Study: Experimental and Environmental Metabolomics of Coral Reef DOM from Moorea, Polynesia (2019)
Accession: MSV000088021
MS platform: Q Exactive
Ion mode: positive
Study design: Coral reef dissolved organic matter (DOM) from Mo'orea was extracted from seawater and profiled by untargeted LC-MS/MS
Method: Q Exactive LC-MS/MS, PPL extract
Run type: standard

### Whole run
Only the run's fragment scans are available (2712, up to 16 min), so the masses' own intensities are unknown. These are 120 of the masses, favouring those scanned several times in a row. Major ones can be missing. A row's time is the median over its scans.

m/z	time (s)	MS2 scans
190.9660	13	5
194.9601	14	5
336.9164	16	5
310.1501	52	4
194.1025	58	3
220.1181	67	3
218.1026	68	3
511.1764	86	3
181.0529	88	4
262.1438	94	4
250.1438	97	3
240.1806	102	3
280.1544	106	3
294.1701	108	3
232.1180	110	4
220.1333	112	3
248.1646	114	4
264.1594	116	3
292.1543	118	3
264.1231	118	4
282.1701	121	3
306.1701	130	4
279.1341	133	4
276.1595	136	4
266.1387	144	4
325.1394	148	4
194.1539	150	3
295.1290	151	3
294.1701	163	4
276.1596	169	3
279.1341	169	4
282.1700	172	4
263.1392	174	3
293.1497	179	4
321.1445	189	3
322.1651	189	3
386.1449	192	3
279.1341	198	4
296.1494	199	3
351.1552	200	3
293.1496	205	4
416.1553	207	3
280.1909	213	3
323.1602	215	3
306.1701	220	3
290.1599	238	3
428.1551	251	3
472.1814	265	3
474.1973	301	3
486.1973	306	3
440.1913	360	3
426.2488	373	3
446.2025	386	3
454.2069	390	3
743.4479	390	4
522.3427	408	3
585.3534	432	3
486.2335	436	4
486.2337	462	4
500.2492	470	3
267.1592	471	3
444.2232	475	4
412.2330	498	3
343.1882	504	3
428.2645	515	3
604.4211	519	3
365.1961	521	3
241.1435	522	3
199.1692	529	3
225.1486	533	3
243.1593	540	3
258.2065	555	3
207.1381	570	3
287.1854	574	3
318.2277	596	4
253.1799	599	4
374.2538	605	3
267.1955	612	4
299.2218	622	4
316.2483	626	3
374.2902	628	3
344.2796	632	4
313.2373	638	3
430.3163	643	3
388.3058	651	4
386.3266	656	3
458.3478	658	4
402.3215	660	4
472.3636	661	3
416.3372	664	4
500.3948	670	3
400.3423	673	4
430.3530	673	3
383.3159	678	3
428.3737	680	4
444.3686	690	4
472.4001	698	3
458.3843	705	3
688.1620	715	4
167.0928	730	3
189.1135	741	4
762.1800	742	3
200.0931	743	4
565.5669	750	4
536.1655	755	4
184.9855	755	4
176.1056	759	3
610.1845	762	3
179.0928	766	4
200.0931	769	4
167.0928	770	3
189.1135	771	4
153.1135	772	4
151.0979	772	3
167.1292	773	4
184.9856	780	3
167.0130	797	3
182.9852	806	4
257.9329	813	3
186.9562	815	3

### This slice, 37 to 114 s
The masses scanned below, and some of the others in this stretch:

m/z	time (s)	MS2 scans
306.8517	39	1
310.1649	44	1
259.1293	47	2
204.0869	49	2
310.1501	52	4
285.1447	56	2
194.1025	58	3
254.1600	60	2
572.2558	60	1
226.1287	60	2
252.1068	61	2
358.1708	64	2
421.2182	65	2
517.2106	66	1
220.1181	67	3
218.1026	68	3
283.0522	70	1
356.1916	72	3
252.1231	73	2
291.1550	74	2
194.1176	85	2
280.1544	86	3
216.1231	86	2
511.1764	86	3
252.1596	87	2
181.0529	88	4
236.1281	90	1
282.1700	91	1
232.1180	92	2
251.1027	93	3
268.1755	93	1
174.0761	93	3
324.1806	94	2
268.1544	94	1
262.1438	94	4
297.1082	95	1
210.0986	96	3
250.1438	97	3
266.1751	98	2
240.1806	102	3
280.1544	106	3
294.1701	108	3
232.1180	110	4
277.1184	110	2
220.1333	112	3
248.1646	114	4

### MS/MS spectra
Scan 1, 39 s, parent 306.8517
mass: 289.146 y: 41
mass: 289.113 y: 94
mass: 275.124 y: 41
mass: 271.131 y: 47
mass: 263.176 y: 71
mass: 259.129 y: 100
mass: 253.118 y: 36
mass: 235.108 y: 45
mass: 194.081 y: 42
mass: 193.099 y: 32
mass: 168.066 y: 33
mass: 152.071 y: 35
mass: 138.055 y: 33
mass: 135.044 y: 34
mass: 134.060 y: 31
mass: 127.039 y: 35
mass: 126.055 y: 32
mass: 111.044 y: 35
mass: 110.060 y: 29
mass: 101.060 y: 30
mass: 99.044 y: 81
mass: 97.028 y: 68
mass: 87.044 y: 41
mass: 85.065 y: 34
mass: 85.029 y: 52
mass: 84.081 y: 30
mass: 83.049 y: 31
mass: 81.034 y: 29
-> Likely inorganic or metal-containing ion. A better scan would help confirm this.

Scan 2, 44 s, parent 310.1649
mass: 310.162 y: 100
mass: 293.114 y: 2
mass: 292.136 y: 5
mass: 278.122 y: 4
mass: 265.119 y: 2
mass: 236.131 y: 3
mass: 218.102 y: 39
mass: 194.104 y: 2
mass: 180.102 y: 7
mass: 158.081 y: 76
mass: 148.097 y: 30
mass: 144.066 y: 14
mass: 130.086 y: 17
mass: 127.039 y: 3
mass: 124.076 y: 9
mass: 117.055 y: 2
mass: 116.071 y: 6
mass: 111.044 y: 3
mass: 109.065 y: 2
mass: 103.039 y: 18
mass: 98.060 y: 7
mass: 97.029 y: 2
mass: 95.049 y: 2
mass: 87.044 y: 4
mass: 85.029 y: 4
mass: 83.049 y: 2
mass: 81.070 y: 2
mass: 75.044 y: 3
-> Candidate ion formulas, none certain: C16H24NO5+ 0.76. If C16H24NO5+: assigned ions: 218.102 C9H16NO5+, 180.102 C10H14NO2+, 158.081 C7H12NO3+, 148.097 C6H14NO3+, 144.066 C6H10NO3+, 130.086 C6H12NO2+, 124.076 C7H10NO+, 116.071 C5H10NO2+, 103.039 C4H7O3+, 98.060 C5H8NO+, 87.044 C4H7O2+, 85.029 C4H5O2+, 75.044 C3H7O2+.

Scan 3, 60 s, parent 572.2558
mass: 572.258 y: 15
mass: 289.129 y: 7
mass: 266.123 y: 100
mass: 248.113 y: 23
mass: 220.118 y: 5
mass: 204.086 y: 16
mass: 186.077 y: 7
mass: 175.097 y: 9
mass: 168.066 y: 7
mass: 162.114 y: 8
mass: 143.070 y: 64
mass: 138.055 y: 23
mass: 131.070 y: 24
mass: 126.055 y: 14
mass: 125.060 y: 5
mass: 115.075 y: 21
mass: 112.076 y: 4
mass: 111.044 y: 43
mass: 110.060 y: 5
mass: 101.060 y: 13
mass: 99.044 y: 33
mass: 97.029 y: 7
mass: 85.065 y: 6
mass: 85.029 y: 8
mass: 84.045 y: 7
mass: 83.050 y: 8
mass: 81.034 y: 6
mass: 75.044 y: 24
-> Ion formula probably C23H42NO15+.
Peaks: m/z 75.044 C3H7O2+; m/z 81.034 C5H5O+; m/z 83.050 C5H7O+; m/z 84.045 C4H6NO+; m/z 85.029 C4H5O2+; m/z 85.065 C5H9O+; m/z 97.029 C5H5O2+; m/z 99.044 C5H7O2+; m/z 101.060 C5H9O2+; m/z 110.060 C6H8NO+; m/z 111.044 C6H7O2+; m/z 112.076 C6H10NO+; m/z 115.075 C6H11O2+; m/z 125.060 C7H9O2+; m/z 126.055 C6H8NO2+; m/z 131.070 C6H11O3+; m/z 138.055 C7H8NO2+; m/z 143.070 C7H11O3+; m/z 168.066 C8H10NO3+; m/z 175.097 C8H15O4+; m/z 186.077 C8H12NO4+; m/z 204.086 C8H14NO5+; m/z 220.118 C9H18NO5+; m/z 248.113 C10H18NO6+; m/z 266.123 C10H20NO7+; m/z 289.129 C13H21O7+; m/z 572.258 C23H42NO15+ (precursor)

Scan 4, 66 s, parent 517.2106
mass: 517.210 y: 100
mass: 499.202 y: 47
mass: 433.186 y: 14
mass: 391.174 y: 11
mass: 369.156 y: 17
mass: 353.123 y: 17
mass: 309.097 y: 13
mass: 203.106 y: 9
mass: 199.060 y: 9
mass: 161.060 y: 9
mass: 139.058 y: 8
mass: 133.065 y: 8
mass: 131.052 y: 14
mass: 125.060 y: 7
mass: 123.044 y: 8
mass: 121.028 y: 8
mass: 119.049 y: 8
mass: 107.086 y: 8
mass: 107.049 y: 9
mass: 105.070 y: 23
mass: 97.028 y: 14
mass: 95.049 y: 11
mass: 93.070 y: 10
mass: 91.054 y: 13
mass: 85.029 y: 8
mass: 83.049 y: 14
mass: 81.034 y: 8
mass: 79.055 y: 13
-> By mass alone: 125.060 C7H9O2+, 123.044 C7H7O2+, 107.086 C8H11+, 107.049 C7H7O+, 105.070 C8H9+, 97.028 C5H5O2+, 95.049 C6H7O+, 93.070 C7H9+, 91.054 C7H7+, 85.029 C4H5O2+, 83.049 C5H7O+, 81.034 C5H5O+, 79.055 C6H7+. Possible markers: 91.054 (benzyl or tropylium).

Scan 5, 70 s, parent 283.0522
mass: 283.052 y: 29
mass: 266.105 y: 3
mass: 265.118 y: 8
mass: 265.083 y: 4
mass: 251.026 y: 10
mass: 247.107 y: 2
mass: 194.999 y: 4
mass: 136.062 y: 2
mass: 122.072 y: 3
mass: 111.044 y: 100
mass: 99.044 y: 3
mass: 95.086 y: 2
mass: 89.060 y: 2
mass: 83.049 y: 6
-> Precursor loses CH4O to 251.026. Candidate ion formulas, none certain: C17H12ClO2+ 0.91. If C17H12ClO2+: peaks explained: 251.026 C16H8ClO+, 111.044 C6H7O2+, 83.049 C5H7O+.

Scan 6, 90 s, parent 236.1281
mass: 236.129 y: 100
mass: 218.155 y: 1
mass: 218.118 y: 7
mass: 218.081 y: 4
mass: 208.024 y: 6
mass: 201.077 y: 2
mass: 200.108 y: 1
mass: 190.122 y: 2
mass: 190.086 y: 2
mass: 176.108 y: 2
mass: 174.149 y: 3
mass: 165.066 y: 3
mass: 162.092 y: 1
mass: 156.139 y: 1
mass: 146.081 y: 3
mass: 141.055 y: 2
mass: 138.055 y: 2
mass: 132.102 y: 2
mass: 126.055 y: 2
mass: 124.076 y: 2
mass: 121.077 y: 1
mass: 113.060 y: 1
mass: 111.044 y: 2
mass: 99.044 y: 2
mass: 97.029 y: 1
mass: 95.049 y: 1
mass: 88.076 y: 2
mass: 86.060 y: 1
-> Ion formula C13H18NO3+; adduct and structure open.
Peaks: m/z 86.060 C4H8NO+; m/z 88.076 C4H10NO+; m/z 95.049 C6H7O+; m/z 97.029 C5H5O2+; m/z 99.044 C5H7O2+; m/z 111.044 C6H7O2+; m/z 113.060 C6H9O2+; m/z 124.076 C7H10NO+; m/z 126.055 C6H8NO2+; m/z 132.102 C6H14NO2+; m/z 138.055 C7H8NO2+ (loss of C6H10O); m/z 141.055 C7H9O3+ (loss of C6H9N); m/z 146.081 C6H12NO3+ (loss of C7H6); m/z 162.092 C10H12NO+ (loss of C3H6O2); m/z 176.108 C11H14NO+ (loss of C2H4O2); m/z 190.086 C11H12NO2+ (loss of C2H6O); m/z 190.122 C12H16NO+ (loss of CH2O2); m/z 200.108 C13H14NO+ (loss of 2 H2O); m/z 218.118 C13H16NO2+ (loss of H2O); m/z 236.129 C13H18NO3+ (precursor)

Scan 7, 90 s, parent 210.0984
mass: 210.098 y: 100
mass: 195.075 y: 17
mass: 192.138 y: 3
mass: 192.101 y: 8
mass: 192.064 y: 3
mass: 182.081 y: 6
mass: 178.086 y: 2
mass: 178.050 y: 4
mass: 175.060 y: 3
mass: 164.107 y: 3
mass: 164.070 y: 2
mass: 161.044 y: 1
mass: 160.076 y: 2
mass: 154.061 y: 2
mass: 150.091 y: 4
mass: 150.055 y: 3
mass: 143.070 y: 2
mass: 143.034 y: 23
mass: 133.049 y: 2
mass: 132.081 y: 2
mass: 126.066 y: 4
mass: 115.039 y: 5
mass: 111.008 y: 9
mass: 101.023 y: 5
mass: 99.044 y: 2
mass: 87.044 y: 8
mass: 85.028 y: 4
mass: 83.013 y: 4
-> Likely formula C8H11N5O2 ([M+H]+, ion C8H12N5O2+).

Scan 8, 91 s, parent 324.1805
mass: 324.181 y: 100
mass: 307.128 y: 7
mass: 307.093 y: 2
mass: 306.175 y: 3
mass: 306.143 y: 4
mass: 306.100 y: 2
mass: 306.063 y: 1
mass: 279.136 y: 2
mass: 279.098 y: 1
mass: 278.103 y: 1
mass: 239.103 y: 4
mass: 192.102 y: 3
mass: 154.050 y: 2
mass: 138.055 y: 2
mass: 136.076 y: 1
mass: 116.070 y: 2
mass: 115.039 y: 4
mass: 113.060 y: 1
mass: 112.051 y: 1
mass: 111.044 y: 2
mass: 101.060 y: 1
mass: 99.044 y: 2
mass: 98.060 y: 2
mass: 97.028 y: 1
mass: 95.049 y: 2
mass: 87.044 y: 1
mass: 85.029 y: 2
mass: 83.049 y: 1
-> Ion formula probably C17H26NO5+. A better scan would help confirm this.
Peaks: m/z 83.049 C5H7O+; m/z 85.029 C4H5O2+; m/z 87.044 C4H7O2+; m/z 95.049 C6H7O+; m/z 97.028 C5H5O2+; m/z 98.060 C5H8NO+; m/z 99.044 C5H7O2+; m/z 101.060 C5H9O2+; m/z 111.044 C6H7O2+; m/z 113.060 C6H9O2+; m/z 115.039 C5H7O3+; m/z 116.070 C5H10NO2+; m/z 136.076 C8H10NO+; m/z 138.055 C7H8NO2+; m/z 154.050 C7H8NO3+; m/z 192.102 C11H14NO2+; m/z 324.181 C17H26NO5+ (precursor)

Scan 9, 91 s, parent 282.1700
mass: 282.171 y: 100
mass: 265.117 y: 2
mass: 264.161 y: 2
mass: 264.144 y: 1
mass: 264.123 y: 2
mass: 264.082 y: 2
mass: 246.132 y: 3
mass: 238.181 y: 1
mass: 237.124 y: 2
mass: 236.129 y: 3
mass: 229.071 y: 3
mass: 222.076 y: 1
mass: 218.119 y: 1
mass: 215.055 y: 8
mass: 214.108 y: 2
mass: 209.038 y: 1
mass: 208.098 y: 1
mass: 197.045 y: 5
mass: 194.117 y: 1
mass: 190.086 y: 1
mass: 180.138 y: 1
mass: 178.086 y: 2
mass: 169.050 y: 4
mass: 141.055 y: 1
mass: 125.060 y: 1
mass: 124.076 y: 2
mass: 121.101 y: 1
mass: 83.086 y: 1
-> Likely formula C15H23NO4 ([M+H]+, ion C15H24NO4+).

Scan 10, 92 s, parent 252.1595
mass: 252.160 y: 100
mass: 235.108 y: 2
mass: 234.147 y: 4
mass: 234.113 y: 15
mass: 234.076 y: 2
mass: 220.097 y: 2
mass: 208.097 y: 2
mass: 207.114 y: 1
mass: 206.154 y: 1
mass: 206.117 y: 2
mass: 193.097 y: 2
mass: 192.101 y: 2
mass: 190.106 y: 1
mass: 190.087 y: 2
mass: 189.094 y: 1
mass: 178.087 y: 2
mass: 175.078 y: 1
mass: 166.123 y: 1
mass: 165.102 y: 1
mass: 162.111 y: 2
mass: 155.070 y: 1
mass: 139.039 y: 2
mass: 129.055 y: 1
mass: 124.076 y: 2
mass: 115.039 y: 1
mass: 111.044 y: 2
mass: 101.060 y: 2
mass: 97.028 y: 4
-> Ion formula probably C14H22NO3+. A better scan would help confirm this.

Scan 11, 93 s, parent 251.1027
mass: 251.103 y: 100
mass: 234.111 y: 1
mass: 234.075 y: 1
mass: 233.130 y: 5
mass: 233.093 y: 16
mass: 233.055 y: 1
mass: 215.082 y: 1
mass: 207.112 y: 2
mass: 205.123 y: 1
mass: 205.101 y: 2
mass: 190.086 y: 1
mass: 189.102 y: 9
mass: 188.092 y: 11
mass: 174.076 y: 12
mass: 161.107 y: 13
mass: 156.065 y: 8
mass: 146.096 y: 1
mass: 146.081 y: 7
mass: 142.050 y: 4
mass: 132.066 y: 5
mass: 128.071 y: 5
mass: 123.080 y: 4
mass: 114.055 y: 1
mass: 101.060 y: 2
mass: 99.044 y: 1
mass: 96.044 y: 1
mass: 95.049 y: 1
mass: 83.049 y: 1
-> Ion formula C12H15N2O4+; adduct and structure open.
Peaks: m/z 83.049 C5H7O+; m/z 95.049 C6H7O+; m/z 96.044 C5H6NO+; m/z 99.044 C5H7O2+; m/z 101.060 C5H9O2+; m/z 114.055 C5H8NO2+; m/z 123.080 C8H11O+; m/z 128.071 C6H10NO2+; m/z 132.066 C5H10NO3+; m/z 142.050 C6H8NO3+; m/z 146.081 C6H12NO3+; m/z 146.096 C10H12N+; m/z 156.065 C7H10NO3+ (loss of C5H5NO); m/z 161.107 C10H13N2+ (loss of C2H2O4); m/z 174.076 C7H12NO4+ (loss of C5H3N); m/z 189.102 C11H13N2O+ (loss of CH2O3); m/z 190.086 C11H12NO2+ (loss of CH3NO2); m/z 207.112 C11H15N2O2+ (loss of CO2); m/z 215.082 C12H11N2O2+ (loss of 2 H2O); m/z 233.093 C12H13N2O3+ (loss of H2O); m/z 251.103 C12H15N2O4+ (precursor)

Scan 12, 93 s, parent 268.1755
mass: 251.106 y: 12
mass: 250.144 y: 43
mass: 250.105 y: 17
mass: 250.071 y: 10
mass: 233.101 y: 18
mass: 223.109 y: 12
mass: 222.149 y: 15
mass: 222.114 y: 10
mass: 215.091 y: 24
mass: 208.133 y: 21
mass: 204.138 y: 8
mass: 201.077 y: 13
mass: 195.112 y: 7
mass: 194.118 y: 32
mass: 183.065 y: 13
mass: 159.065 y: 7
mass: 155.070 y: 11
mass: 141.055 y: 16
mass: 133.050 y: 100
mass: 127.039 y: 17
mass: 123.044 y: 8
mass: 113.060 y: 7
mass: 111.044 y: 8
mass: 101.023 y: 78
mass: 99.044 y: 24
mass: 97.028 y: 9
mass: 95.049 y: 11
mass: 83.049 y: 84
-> Ion formula C11H26NO6+; adduct and structure open. This ion alone may not settle the call.
Peaks: m/z 83.049 C5H7O+; m/z 95.049 C6H7O+; m/z 97.028 C5H5O2+; m/z 99.044 C5H7O2+; m/z 101.023 C4H5O3+; m/z 111.044 C6H7O2+; m/z 113.060 C6H9O2+; m/z 123.044 C7H7O2+; m/z 127.039 C6H7O3+; m/z 133.050 C5H9O4+; m/z 141.055 C7H9O3+; m/z 155.070 C8H11O3+

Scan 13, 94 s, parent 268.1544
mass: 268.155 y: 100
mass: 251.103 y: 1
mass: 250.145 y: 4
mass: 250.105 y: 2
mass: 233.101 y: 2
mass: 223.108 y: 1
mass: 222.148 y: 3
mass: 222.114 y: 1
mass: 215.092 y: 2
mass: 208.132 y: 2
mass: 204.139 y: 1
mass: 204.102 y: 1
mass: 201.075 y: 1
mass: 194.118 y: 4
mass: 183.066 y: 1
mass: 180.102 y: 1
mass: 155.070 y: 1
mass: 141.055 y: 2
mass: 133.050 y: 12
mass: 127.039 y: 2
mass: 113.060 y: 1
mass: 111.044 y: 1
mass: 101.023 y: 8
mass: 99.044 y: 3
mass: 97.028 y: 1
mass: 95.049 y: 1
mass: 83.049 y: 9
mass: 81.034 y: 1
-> Ion formula C14H22NO4+; adduct and structure open.
Peaks: m/z 81.034 C5H5O+; m/z 83.049 C5H7O+; m/z 95.049 C6H7O+; m/z 97.028 C5H5O2+; m/z 99.044 C5H7O2+; m/z 101.023 C4H5O3+; m/z 111.044 C6H7O2+; m/z 113.060 C6H9O2+; m/z 127.039 C6H7O3+; m/z 133.050 C5H9O4+; m/z 141.055 C7H9O3+; m/z 155.070 C8H11O3+; m/z 180.102 C10H14NO2+ (loss of C4H8O2); m/z 183.066 C9H11O4+ (loss of C5H11N); m/z 194.118 C11H16NO2+ (loss of C3H6O2); m/z 204.102 C12H14NO2+; m/z 204.139 C13H18NO+ (loss of CH2O2 + H2O); m/z 208.132 C12H18NO2+ (loss of C2H4O2); m/z 222.148 C13H20NO2+ (loss of CH2O2); m/z 250.145 C14H20NO3+ (loss of H2O); m/z 268.155 C14H22NO4+ (precursor)

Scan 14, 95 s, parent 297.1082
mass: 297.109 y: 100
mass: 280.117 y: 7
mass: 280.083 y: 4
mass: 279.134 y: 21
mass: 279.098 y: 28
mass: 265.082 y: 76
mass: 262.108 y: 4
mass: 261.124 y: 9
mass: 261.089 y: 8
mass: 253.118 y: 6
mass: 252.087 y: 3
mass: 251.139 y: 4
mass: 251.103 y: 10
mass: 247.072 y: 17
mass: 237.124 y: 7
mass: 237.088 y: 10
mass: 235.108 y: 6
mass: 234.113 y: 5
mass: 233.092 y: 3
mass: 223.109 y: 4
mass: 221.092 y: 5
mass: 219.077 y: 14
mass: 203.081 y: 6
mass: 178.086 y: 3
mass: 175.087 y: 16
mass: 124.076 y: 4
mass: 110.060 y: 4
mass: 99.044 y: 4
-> Likely formula C13H16N2O6 ([M+H]+, ion C13H17N2O6+).
Peaks: m/z 99.044 C5H7O2+; m/z 110.060 C6H8NO+; m/z 124.076 C7H10NO+; m/z 175.087 C10H11N2O+; m/z 178.086 C10H12NO2+; m/z 203.081 C11H11N2O2+ (loss of C2H6O4); m/z 219.077 C11H11N2O3+ (loss of C2H6O3); m/z 221.092 C11H13N2O3+ (loss of C2H4O3); m/z 223.109 C11H15N2O3+ (loss of C2H2O3); m/z 233.092 C12H13N2O3+ (loss of CH2O2 + H2O); m/z 235.108 C12H15N2O3+ (loss of CH2O3); m/z 237.088 C11H13N2O4+ (loss of C2H4O2); m/z 247.072 C12H11N2O4+; m/z 251.103 C12H15N2O4+ (loss of CH2O2); m/z 252.087 C12H14NO5+ (loss of CH3NO); m/z 253.118 C12H17N2O4+ (loss of CO2); m/z 265.082 C12H13N2O5+ (loss of CH4O); m/z 279.098 C13H15N2O5+ (loss of H2O); m/z 297.109 C13H17N2O6+ (precursor)

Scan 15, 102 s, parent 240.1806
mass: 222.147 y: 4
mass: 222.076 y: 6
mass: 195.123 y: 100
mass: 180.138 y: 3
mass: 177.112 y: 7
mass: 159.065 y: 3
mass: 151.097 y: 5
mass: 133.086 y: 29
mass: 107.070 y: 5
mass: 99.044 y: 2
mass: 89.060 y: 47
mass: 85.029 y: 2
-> Likely formula C10H22O5 ([M+NH4]+, ion C10H26NO5+). Class: Organooxygen compounds.
Possible structures for C10H22O5 [M+NH4]+ (probability): 0.43 3,6,9,12-Tetraoxatetradecan-1-ol, CCOCCOCCOCCOCCO; 0.57 not listed
Peaks: m/z 89.060 C4H9O2+; m/z 107.070 C4H11O3+; m/z 151.097 C6H15O4+ (loss of C4H11NO); m/z 177.112 C8H17O4+; m/z 195.123 C8H19O5+ (loss of C2H7N)

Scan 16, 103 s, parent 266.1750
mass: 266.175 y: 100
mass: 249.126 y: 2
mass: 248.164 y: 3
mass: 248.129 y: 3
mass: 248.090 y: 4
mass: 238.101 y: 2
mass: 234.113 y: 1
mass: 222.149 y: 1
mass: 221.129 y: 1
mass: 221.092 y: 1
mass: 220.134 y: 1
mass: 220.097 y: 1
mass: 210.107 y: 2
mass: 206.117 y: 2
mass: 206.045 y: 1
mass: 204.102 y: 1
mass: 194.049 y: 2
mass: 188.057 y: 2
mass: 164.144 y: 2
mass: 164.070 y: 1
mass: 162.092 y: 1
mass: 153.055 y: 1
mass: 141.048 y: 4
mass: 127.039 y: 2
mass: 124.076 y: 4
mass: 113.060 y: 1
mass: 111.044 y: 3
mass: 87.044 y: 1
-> Likely formula C15H23NO3 ([M+H]+, ion C15H24NO3+).

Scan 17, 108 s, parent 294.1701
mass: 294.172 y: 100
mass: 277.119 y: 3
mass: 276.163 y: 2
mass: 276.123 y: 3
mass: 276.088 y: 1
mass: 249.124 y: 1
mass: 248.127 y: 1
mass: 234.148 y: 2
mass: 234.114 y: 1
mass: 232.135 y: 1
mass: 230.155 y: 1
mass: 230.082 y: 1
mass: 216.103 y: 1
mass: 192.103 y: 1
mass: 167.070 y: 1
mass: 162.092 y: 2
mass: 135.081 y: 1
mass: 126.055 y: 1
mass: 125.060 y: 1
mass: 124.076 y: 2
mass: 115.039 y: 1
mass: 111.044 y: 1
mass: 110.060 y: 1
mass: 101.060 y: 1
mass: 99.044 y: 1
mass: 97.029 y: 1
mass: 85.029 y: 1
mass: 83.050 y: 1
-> Ion formula C16H24NO4+; adduct and structure open.
Peaks: m/z 83.050 C5H7O+; m/z 85.029 C4H5O2+; m/z 97.029 C5H5O2+; m/z 99.044 C5H7O2+; m/z 101.060 C5H9O2+; m/z 110.060 C6H8NO+; m/z 111.044 C6H7O2+; m/z 115.039 C5H7O3+; m/z 124.076 C7H10NO+; m/z 125.060 C7H9O2+; m/z 126.055 C6H8NO2+; m/z 135.081 C9H11O+; m/z 162.092 C10H12NO+; m/z 167.070 C9H11O3+; m/z 192.103 C11H14NO2+; m/z 216.103 C13H14NO2+; m/z 230.155 C15H20NO+ (loss of CH2O2 + H2O); m/z 294.172 C16H24NO4+ (precursor)

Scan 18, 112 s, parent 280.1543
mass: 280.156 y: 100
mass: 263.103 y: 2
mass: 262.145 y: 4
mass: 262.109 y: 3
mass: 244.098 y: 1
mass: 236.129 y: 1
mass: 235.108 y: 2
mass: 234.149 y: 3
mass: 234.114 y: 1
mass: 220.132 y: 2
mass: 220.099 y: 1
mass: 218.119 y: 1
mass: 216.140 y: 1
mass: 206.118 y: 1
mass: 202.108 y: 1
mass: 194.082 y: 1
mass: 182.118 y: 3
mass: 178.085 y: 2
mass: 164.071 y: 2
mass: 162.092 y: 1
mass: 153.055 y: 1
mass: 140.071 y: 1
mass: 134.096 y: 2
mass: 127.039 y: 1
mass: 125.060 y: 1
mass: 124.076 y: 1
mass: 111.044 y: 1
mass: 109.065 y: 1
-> Ion formula C15H22NO4+; adduct and structure open.
Peaks: m/z 109.065 C7H9O+; m/z 111.044 C6H7O2+; m/z 124.076 C7H10NO+; m/z 125.060 C7H9O2+; m/z 127.039 C6H7O3+; m/z 134.096 C9H12N+; m/z 140.071 C7H10NO2+; m/z 153.055 C8H9O3+; m/z 162.092 C10H12NO+; m/z 164.071 C9H10NO2+; m/z 178.085 C10H12NO2+; m/z 182.118 C10H16NO2+ (loss of C5H6O2); m/z 202.108 C9H16NO4+ (loss of C6H6); m/z 206.118 C12H16NO2+ (loss of C3H6O2); m/z 234.149 C14H20NO2+ (loss of CH2O2); m/z 236.129 C13H18NO3+ (loss of C2H4O); m/z 280.156 C15H22NO4+ (precursor)

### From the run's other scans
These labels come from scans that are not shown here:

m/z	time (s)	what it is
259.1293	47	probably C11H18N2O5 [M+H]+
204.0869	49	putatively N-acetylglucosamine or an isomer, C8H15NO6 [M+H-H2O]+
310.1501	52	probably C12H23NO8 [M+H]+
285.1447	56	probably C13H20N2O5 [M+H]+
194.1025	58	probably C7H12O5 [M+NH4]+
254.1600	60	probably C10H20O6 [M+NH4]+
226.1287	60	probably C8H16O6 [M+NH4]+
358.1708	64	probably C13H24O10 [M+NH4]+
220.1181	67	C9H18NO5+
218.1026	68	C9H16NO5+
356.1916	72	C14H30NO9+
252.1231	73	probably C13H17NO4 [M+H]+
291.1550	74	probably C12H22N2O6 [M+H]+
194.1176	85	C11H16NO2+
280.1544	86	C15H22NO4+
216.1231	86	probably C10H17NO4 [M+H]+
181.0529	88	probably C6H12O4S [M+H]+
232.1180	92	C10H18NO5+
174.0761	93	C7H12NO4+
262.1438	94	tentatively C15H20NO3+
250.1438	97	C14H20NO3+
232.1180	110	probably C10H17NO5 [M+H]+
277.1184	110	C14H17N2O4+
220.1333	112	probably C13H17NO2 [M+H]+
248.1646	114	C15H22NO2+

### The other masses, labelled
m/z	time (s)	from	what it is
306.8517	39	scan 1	probably an inorganic or metal-containing ion
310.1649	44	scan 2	unassigned
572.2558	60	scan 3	tentatively C23H42NO15+
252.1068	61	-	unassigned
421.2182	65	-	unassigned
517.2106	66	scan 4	unassigned
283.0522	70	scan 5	unassigned
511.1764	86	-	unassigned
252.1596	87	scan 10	tentatively C14H22NO3+
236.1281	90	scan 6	C13H18NO3+
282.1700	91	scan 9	probably C15H23NO4 [M+H]+
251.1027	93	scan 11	C12H15N2O4+
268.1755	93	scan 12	probably C11H26NO6+
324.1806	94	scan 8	tentatively C17H26NO5+
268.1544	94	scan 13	C14H22NO4+
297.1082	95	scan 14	probably C13H16N2O6 [M+H]+
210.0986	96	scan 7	probably C8H11N5O2 [M+H]+
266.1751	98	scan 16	probably C15H23NO3 [M+H]+
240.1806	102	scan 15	probably C10H22O5 [M+NH4]+
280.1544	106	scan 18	C15H22NO4+
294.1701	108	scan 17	C16H24NO4+